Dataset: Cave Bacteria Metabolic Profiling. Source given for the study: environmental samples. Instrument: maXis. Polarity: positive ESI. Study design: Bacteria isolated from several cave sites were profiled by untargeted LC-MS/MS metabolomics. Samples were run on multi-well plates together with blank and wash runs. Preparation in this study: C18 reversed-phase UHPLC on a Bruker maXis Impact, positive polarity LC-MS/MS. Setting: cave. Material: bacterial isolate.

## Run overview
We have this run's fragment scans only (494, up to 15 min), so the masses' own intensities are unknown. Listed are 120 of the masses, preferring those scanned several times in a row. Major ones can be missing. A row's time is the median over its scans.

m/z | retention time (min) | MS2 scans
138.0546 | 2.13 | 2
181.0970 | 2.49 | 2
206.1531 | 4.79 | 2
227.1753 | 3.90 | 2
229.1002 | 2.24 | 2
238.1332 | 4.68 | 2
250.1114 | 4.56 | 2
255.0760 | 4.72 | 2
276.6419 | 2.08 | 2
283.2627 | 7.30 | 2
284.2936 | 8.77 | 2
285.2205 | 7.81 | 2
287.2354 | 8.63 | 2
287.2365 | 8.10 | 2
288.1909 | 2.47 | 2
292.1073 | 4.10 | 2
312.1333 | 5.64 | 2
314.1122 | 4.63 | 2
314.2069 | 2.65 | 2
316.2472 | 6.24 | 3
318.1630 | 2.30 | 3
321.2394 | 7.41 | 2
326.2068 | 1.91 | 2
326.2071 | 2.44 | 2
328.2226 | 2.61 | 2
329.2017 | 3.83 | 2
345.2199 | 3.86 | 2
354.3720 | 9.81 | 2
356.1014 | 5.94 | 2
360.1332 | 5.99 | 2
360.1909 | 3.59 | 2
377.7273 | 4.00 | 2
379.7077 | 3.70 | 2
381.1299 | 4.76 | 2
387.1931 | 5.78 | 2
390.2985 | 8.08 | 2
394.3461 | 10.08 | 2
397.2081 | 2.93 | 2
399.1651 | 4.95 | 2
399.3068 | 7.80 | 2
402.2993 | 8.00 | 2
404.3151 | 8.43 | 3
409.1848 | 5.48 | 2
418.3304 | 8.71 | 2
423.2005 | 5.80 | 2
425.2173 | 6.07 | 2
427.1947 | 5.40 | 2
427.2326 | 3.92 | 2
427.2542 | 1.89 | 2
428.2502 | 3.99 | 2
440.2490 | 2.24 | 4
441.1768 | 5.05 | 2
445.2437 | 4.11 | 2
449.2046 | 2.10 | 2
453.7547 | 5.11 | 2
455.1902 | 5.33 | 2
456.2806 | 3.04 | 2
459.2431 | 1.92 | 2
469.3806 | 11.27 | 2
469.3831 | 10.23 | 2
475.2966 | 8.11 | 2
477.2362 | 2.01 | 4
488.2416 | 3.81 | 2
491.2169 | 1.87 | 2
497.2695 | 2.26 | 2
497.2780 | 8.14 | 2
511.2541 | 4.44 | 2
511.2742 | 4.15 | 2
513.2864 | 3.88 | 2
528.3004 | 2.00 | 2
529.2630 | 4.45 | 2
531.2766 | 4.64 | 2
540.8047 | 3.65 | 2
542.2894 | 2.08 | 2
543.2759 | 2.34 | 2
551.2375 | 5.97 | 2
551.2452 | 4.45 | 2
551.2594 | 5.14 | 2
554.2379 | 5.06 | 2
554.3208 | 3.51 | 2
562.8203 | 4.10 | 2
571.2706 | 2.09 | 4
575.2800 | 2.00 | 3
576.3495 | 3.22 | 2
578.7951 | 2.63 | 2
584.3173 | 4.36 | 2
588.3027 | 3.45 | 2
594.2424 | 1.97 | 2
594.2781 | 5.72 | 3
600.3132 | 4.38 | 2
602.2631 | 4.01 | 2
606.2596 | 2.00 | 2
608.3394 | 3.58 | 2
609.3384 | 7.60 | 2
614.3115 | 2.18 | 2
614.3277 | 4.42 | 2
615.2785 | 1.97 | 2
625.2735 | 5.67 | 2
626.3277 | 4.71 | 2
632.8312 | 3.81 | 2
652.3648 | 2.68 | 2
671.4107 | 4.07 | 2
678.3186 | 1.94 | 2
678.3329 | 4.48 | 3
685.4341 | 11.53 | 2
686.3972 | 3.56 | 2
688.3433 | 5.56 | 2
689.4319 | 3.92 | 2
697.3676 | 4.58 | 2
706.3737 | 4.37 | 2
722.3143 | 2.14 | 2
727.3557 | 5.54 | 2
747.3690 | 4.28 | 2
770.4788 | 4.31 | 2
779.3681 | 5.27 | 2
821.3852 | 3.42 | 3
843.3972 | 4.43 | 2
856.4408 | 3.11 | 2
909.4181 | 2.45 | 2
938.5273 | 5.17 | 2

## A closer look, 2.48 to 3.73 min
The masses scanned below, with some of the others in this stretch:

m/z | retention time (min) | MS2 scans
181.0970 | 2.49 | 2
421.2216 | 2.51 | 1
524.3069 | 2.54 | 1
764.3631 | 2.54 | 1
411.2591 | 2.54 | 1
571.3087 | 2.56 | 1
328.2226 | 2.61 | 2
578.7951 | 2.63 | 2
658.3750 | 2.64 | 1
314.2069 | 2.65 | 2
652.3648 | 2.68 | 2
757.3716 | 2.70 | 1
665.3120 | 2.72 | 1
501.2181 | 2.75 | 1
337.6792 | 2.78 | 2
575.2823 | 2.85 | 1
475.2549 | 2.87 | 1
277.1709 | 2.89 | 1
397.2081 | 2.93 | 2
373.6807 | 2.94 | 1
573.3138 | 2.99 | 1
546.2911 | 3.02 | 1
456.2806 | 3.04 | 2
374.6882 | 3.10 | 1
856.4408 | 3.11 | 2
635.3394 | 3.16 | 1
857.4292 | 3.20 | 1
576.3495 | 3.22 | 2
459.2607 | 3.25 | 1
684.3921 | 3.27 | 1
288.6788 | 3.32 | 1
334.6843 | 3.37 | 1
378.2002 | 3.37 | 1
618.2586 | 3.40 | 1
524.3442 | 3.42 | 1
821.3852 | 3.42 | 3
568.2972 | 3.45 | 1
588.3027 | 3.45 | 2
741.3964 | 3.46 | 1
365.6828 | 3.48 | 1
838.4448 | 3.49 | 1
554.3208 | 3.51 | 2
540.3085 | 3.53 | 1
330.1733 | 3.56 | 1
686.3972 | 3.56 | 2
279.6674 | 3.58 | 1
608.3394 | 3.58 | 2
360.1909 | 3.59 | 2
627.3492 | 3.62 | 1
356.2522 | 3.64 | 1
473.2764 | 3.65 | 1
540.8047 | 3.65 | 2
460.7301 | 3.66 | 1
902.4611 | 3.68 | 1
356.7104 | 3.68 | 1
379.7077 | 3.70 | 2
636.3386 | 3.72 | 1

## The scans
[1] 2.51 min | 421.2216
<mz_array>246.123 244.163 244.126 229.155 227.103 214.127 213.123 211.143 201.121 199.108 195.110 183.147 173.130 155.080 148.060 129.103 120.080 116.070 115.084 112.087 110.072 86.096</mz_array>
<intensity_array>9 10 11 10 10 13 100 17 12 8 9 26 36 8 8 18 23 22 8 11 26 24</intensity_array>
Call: By mass alone: 116.070 C5H10NO2+, 86.096 C5H12N+. No confident formula. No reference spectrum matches.

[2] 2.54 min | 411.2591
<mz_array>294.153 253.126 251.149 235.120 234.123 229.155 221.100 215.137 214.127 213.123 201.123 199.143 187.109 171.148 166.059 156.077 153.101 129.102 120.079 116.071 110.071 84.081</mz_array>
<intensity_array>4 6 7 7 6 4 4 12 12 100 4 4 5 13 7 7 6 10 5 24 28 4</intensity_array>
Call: Likely formula C20H34N4O5 ([M+H]+, ion C20H35N4O5+). (p = 0.97). Class: Polypeptides.
Possible structures for C20H34N4O5 [M+H]+ (probability): CC(C)C(N)C(=O)NC(C(=O)N1CCCC1C(=O)N1CCCC1C(=O)O)C(C)C, p=45% | other, p=55%
Peak formulas, by exact mass: 84.081 C5H10N+ | 110.071 C5H8N3+ | 116.071 C5H10NO2+ | 120.079 C8H10N+ | 129.102 C6H13N2O+ | 153.101 C8H13N2O+ | 156.077 C6H10N3O2+ | 171.148 C9H19N2O+ | 187.109 C8H15N2O3+ | 199.143 C10H19N2O2+ | 201.123 C9H17N2O3+ | 213.123 C10H17N2O3+ | 215.137 C10H19N2O3+ | 229.155 C11H21N2O3+ | 234.123 C12H16N3O2+ | 235.120 C11H15N4O2+ | 251.149 C12H19N4O2+ | 253.126 C17H17O2+

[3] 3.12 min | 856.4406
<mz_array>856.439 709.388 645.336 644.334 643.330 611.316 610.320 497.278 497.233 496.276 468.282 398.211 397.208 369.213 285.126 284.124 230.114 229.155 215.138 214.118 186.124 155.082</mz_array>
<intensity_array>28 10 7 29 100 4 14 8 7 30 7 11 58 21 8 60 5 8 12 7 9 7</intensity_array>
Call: Likely formula C37H61N9O14 ([M+H]+, ion C37H62N9O14+). (p = 0.84). Class: Carboxylic acids and derivatives.
Possible structures for C37H61N9O14 [M+H]+ (probability): CCC(C)C(NC(=O)C(CCC(=O)O)NC(=O)CNC(=O)C1CCCN1C(=O)C(NC(=O)C(N)CC(N)=O)C(C)C)C(=O)NC(C(=O)NC(CCC(=O)O)C(=O)O)C(C)C (in silico), p=7% | CC(C)CC(NC(=O)C(CCC(=O)O)NC(=O)CNC(=O)C1CCCN1C(=O)C(NC(=O)C(N)CC(N)=O)C(C)C)C(=O)NC(C(=O)NC(CCC(=O)O)C(=O)O)C(C)C (in silico), p=4% | other, p=89%
Peak formulas, by exact mass: 155.082 C7H11N2O2+ | 186.124 C8H16N3O2+ | 856.439 precursor

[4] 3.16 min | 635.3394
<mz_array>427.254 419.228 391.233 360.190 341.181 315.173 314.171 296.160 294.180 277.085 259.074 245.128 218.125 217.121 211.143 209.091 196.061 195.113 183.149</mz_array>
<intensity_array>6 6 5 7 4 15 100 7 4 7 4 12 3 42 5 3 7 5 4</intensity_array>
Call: Likely formula C30H46N6O9 ([M+H]+, ion C30H47N6O9+). (p = 0.76).
Possible structures for C30H46N6O9 [M+H]+ (probability): CC(C)CC(NC(=O)C1CCCN1C(=O)C1CCC(=O)N1)C(=O)N1CCCC1C(=O)N1CCCC1C(=O)NC(C(=O)O)C(C)O (in silico), p=10% | CCC(C)C(NC(=O)C1CCCN1C(=O)C1CCC(=O)N1)C(=O)N1CCCC1C(=O)N1CCCC1C(=O)NC(C(=O)O)C(C)O (in silico), p=3% | other, p=87%
Peak formulas, by exact mass: 195.113 C10H15N2O2+ | 211.143 C11H19N2O2+ | 245.128 C14H17N2O2+

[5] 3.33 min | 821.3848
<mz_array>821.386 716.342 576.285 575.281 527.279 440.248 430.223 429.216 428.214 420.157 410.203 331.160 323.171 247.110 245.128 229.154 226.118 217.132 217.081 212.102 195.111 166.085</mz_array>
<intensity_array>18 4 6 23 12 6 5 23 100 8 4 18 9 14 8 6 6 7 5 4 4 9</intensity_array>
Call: Best ion formula, uncertain: C37H57N8O11S+. (p = 0.65).
Peak formulas, by exact mass: 212.102 C9H14N3O3+ | 217.132 C13H17N2O+ | 226.118 C10H16N3O3+ | 821.386 precursor

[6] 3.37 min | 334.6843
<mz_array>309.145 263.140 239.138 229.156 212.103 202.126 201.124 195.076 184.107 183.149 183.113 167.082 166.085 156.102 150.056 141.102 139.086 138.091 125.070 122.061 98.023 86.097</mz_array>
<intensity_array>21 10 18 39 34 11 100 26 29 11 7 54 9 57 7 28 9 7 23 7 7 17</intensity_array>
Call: By mass alone: 86.097 C5H12N+. No confident formula. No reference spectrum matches.

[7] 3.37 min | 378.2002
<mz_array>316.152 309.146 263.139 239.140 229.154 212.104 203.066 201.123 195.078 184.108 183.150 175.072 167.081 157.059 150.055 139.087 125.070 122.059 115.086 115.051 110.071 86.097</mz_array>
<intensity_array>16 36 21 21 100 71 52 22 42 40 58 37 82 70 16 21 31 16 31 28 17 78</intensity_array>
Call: Likely magnesium adduct ion: MgC18H30N2O5+. (p = 0.60)

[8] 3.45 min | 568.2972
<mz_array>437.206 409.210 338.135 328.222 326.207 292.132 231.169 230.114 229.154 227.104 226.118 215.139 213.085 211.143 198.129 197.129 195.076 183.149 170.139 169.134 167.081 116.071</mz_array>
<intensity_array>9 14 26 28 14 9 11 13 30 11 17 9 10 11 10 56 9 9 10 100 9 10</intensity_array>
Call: Likely formula C26H41N5O9 ([M+H]+, ion C26H42N5O9+). (p = 0.78). Class: Polypeptides.
Peak formulas, by exact mass: 116.071 C5H10NO2+ | 167.081 C8H11N2O2+ | 169.134 C9H17N2O+ | 183.149 C10H19N2O+ | 195.076 C9H11N2O3+ | 197.129 C10H17N2O2+ | 198.129 C14H16N+ | 215.139 C10H19N2O3+ | 226.118 C10H16N3O3+ | 229.154 C11H21N2O3+ | 230.114 C9H16N3O4+ | 231.169 C11H23N2O3+

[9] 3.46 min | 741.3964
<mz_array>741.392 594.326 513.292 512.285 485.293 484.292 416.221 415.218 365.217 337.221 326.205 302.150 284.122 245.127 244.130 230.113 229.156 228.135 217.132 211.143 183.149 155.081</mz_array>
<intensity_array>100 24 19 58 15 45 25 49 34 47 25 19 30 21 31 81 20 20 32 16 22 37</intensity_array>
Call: [M+H]+ of C36H52N8O9; a weak lead is CCC(C)C(NC(=O)C1CCCN1C(=O)CNC(=O)C1CCCN1C(=O)C(N)Cc1ccccc1)C(=O)N1CCCC1C(=O)NC(CC(N)=O)C(=O)O or something close to it. (p = 0.51).
Possible structures for C36H52N8O9 [M+H]+ (probability): CCC(C)C(NC(=O)C1CCCN1C(=O)CNC(=O)C1CCCN1C(=O)C(N)Cc1ccccc1)C(=O)N1CCCC1C(=O)NC(CC(N)=O)C(=O)O, p=35% | CC(C)CC(NC(=O)C1CCCN1C(=O)CNC(=O)C1CCCN1C(=O)C(N)Cc1ccccc1)C(=O)N1CCCC1C(=O)NC(CC(N)=O)C(=O)O (in silico), p=4% | other, p=61%
Peak formulas, by exact mass: 155.081 C7H11N2O2+ | 183.149 C10H19N2O+ | 228.135 C10H18N3O3+ | 229.156 C11H21N2O3+ | 302.150 C16H20N3O3+ | 741.392 precursor

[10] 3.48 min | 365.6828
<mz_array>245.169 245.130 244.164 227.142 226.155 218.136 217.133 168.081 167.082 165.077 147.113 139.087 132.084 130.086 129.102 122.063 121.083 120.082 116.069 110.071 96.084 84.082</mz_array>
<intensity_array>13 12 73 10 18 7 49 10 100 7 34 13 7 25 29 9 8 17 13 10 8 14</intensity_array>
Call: By mass alone: 116.069 C5H10NO2+, 84.082 C5H10N+. No confident formula. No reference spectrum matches.

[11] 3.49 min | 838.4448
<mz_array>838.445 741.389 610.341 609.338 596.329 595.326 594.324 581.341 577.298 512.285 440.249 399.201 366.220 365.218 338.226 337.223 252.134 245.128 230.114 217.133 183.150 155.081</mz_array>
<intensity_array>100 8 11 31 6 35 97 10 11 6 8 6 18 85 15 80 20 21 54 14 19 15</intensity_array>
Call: [M+H]+ of C41H59N9O10; a weak lead is CCC(C)C(NC(=O)C1CCCN1C(=O)CNC(=O)C1CCCN1C(=O)C(Cc1ccccc1)NC(=O)C1CCCN1)C(=O)N1CCCC1C(=O)NC(CC(N)=O)C(=O)O or something close to it. (p = 0.52). Class: Peptidomimetics.
Peak formulas, by exact mass: 155.081 C7H11N2O2+ | 183.150 C10H19N2O+ | 217.133 C13H17N2O+ | 838.445 precursor

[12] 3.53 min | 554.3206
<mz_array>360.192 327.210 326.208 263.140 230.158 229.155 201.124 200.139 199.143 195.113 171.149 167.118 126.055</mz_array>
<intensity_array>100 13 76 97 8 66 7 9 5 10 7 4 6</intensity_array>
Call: Likely formula C26H43N5O8 ([M+H]+, ion C26H44N5O8+). (p = 0.86). Class: Polypeptides. This scan alone may not settle the call.
Possible structures for C26H43N5O8 [M+H]+ (probability): CCC(C)C(NC(=O)C1CCCN1C(=O)C1CCCN1C(=O)C(NC(=O)C(N)CC(=O)O)C(C)CC)C(=O)O (in silico), p=7% | CCC(C)C(NC(=O)C(N)CC(=O)O)C(=O)N1CCCC1C(=O)N1CCCC1C(=O)NC(CC(C)C)C(=O)O (in silico), p=3% | other, p=90%
Peak formulas, by exact mass: 126.055 C6H8NO2+ | 171.149 C9H19N2O+ | 195.113 C10H15N2O2+ | 199.143 C10H19N2O2+ | 200.139 C9H18N3O2+ | 201.124 C9H17N2O3+ | 229.155 C11H21N2O3+ | 263.140 C14H19N2O3+ | 326.208 C16H28N3O4+

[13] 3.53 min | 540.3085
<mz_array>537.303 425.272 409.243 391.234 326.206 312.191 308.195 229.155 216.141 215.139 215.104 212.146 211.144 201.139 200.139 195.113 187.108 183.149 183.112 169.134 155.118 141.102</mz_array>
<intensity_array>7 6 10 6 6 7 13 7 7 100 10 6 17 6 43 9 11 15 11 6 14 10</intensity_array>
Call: Ranked ion formulas (unconfirmed): C30H42N3O6+, score 0.16; C27H46N3O6S+, score 0.13. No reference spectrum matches.

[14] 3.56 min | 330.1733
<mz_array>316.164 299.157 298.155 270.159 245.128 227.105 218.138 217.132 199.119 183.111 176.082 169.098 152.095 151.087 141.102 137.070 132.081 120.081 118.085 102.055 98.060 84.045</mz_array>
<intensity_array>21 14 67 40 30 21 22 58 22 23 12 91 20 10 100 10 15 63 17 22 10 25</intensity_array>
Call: By mass alone: 118.085 C5H12NO2+, 102.055 C4H8NO2+, 84.045 C4H6NO+. No confident formula. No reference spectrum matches.

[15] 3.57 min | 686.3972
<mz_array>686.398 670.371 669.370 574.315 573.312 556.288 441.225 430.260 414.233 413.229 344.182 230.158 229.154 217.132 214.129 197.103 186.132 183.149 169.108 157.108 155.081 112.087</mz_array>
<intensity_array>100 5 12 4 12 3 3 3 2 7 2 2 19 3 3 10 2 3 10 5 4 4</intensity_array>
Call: [M+H]+ of C33H51N9O7; a weak lead is CCC(C)C(NC(=O)C1CCCN1C(=O)C(Cc1ccccc1)NC(=O)C1CCCN1C(=O)CNC(=O)C(N)CCCNC(=N)N)C(=O)O or something close to it. (p = 0.63). Class: Polypeptides.
Peak formulas, by exact mass: 112.087 C5H10N3+ | 155.081 C7H11N2O2+ | 157.108 C6H13N4O+ | 169.108 C7H13N4O+ | 183.149 C10H19N2O+ | 214.129 C8H16N5O2+ | 669.370 C33H49N8O7+ | 686.398 precursor

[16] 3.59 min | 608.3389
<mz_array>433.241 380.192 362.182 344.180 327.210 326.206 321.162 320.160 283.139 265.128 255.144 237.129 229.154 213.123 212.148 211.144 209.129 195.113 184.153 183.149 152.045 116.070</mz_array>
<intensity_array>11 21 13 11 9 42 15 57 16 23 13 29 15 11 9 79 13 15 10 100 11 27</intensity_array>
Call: Likely formula C28H45N7O8 ([M+H]+, ion C28H46N7O8+). (p = 0.86).
Peak formulas, by exact mass: 116.070 C5H10NO2+ | 152.045 C6H6N3O2+ | 183.149 C10H19N2O+ | 195.113 C10H15N2O2+ | 209.129 C11H17N2O2+ | 211.144 C11H19N2O2+ | 213.123 C10H17N2O3+ | 229.154 C11H21N2O3+

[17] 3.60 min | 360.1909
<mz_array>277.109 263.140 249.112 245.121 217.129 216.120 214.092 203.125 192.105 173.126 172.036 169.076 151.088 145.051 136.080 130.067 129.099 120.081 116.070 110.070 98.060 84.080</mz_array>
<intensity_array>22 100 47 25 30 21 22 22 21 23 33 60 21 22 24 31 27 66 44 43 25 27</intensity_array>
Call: By mass alone: 116.070 C5H10NO2+, 84.080 C5H10N+. No confident formula. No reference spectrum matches.

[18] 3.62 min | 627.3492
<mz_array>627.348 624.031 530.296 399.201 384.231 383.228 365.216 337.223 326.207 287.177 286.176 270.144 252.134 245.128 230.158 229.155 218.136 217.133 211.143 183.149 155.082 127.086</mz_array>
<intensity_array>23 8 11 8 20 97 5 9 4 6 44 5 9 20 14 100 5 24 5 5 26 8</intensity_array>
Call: [M+H]+ of C32H46N6O7; probably Isoleucine, L-prolyl-phenylalanyl-prolylglycyl-prolyl-, CCC(C)C(NC(=O)C1CCCN1C(=O)CNC(=O)C1CCCN1C(=O)C(Cc1ccccc1)NC(=O)C1CCCN1)C(=O)O or a near isomer. (p = 0.71). Class: Polypeptides.
Peak formulas, by exact mass: 127.086 C6H11N2O+ | 155.082 C7H11N2O2+ | 183.149 C10H19N2O+ | 211.143 C11H19N2O2+ | 217.133 C13H17N2O+ | 229.155 C11H21N2O3+ | 245.128 C14H17N2O2+ | 252.134 C12H18N3O3+ | 286.176 C13H24N3O4+ | 530.296 C27H40N5O6+ | 627.348 precursor

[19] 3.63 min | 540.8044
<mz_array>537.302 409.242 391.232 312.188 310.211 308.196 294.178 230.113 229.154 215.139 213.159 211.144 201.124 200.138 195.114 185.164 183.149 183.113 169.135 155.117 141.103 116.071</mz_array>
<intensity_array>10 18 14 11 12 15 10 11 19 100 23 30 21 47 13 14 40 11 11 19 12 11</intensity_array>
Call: By mass alone: 116.071 C5H10NO2+. No confident formula. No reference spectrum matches.

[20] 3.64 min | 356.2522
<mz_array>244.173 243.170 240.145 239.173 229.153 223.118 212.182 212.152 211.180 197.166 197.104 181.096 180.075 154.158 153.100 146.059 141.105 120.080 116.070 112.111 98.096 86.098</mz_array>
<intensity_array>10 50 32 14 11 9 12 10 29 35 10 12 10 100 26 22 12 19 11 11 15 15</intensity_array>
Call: By mass alone: 154.158 C10H20N+, 116.070 C5H10NO2+, 112.111 C7H14N+, 98.096 C6H12N+, 86.098 C5H12N+. No confident formula. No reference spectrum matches.

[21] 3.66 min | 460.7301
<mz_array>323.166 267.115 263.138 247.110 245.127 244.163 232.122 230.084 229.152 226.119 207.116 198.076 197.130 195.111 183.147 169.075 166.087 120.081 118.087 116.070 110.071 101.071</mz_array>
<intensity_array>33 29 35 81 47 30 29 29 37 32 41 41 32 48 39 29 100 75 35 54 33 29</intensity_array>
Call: By mass alone: 118.087 C5H12NO2+, 116.070 C5H10NO2+, 101.071 C4H9N2O+. No confident formula. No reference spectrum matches.

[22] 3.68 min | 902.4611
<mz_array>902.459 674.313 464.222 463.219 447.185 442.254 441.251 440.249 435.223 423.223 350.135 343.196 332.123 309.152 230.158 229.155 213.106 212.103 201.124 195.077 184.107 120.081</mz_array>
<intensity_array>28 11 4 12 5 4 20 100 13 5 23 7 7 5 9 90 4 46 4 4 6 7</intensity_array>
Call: [M+H]+ of C42H63N9O13; a weak lead is CCC(C)C(NC(=O)C1CCCN1C(=O)C(CC(N)=O)NC(=O)C1CCCN1C(=O)C(NC(=O)C(CC(=O)O)NC(=O)C(CO)NC(=O)C(N)Cc1ccccc1)C(C)CC)C(=O)O or something close to it. (p = 0.51). Class: Peptidomimetics.
Possible structures for C42H63N9O13 [M+H]+ (probability): CCC(C)C(NC(=O)C1CCCN1C(=O)C(CC(N)=O)NC(=O)C1CCCN1C(=O)C(NC(=O)C(CC(=O)O)NC(=O)C(CO)NC(=O)C(N)Cc1ccccc1)C(C)CC)C(=O)O, p=28% | other, p=72%
Peak formulas, by exact mass: 120.081 C8H10N+ | 229.155 C11H21N2O3+ | 902.459 precursor

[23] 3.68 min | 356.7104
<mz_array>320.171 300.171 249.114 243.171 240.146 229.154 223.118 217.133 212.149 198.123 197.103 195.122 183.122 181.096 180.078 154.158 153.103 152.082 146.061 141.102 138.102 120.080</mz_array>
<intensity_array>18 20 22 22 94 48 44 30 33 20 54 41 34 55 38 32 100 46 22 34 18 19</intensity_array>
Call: By mass alone: 154.158 C10H20N+. No confident formula. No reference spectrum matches.

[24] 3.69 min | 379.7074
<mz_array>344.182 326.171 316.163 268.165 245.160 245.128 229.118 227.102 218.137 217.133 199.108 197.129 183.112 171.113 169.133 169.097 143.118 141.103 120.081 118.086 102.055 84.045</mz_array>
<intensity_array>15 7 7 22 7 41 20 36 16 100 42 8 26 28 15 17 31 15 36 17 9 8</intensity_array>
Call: By mass alone: 118.086 C5H12NO2+, 102.055 C4H8NO2+. No confident formula. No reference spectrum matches.

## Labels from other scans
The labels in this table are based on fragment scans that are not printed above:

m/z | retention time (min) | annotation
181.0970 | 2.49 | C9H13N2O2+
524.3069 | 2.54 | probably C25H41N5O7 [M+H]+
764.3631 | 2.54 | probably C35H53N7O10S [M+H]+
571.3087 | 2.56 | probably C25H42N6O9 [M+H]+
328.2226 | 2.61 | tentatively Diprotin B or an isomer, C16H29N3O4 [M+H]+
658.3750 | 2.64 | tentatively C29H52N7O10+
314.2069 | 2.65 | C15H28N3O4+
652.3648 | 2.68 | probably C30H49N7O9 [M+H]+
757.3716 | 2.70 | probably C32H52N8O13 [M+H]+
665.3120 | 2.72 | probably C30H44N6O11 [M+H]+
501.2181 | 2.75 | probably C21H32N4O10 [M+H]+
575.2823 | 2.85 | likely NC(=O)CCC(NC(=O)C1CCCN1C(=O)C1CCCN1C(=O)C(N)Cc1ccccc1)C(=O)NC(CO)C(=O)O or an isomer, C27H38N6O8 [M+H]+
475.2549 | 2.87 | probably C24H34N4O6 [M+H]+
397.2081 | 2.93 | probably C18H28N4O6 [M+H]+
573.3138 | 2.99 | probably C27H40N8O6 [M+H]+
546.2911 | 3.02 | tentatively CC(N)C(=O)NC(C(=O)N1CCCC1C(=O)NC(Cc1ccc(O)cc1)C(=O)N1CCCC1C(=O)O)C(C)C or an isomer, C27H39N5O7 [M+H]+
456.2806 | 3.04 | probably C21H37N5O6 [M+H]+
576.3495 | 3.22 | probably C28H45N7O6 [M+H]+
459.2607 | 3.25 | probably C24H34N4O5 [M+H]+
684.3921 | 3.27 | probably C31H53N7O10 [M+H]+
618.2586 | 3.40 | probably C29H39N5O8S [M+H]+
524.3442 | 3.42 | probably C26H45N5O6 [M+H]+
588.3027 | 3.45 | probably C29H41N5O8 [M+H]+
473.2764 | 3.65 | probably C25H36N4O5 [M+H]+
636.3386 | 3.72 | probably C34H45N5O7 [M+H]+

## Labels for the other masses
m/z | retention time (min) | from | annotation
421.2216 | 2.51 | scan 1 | unassigned
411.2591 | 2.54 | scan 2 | probably C20H34N4O5 [M+H]+
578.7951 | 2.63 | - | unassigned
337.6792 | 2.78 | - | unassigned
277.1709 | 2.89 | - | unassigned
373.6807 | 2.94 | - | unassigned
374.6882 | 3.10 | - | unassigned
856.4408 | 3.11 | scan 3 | probably C37H61N9O14 [M+H]+
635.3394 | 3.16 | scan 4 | probably C30H46N6O9 [M+H]+
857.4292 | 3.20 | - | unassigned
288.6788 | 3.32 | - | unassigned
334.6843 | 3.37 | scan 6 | unassigned
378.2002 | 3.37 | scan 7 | probably a magnesium adduct ion
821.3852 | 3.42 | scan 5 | tentatively C37H57N8O11S+
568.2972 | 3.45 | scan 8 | probably C26H41N5O9 [M+H]+
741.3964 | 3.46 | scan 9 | tentatively CCC(C)C(NC(=O)C1CCCN1C(=O)CNC(=O)C1CCCN1C(=O)C(N)Cc1ccccc1)C(=O)N1CCCC1C(=O)NC(CC(N)=O)C(=O)O or an isomer, C36H52N8O9 [M+H]+
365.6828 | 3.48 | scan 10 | unassigned
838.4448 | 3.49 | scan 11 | tentatively CCC(C)C(NC(=O)C1CCCN1C(=O)CNC(=O)C1CCCN1C(=O)C(Cc1ccccc1)NC(=O)C1CCCN1)C(=O)N1CCCC1C(=O)NC(CC(N)=O)C(=O)O or an isomer, C41H59N9O10 [M+H]+
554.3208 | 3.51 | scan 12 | probably C26H43N5O8 [M+H]+
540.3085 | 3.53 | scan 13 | unassigned
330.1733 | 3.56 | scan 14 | unassigned
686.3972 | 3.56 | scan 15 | tentatively CCC(C)C(NC(=O)C1CCCN1C(=O)C(Cc1ccccc1)NC(=O)C1CCCN1C(=O)CNC(=O)C(N)CCCNC(=N)N)C(=O)O or an isomer, C33H51N9O7 [M+H]+
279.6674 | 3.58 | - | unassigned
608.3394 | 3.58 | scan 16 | probably C28H45N7O8 [M+H]+
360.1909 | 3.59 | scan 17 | unassigned
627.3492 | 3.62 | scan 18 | likely Isoleucine, L-prolyl-phenylalanyl-prolylglycyl-prolyl- or an isomer, C32H46N6O7 [M+H]+
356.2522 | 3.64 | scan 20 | unassigned
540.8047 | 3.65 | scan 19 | unassigned
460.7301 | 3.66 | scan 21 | unassigned
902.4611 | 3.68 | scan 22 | tentatively CCC(C)C(NC(=O)C1CCCN1C(=O)C(CC(N)=O)NC(=O)C1CCCN1C(=O)C(NC(=O)C(CC(=O)O)NC(=O)C(CO)NC(=O)C(N)Cc1ccccc1)C(C)CC)C(=O)O or an isomer, C42H63N9O13 [M+H]+
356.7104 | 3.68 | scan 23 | unassigned
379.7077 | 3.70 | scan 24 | unassigned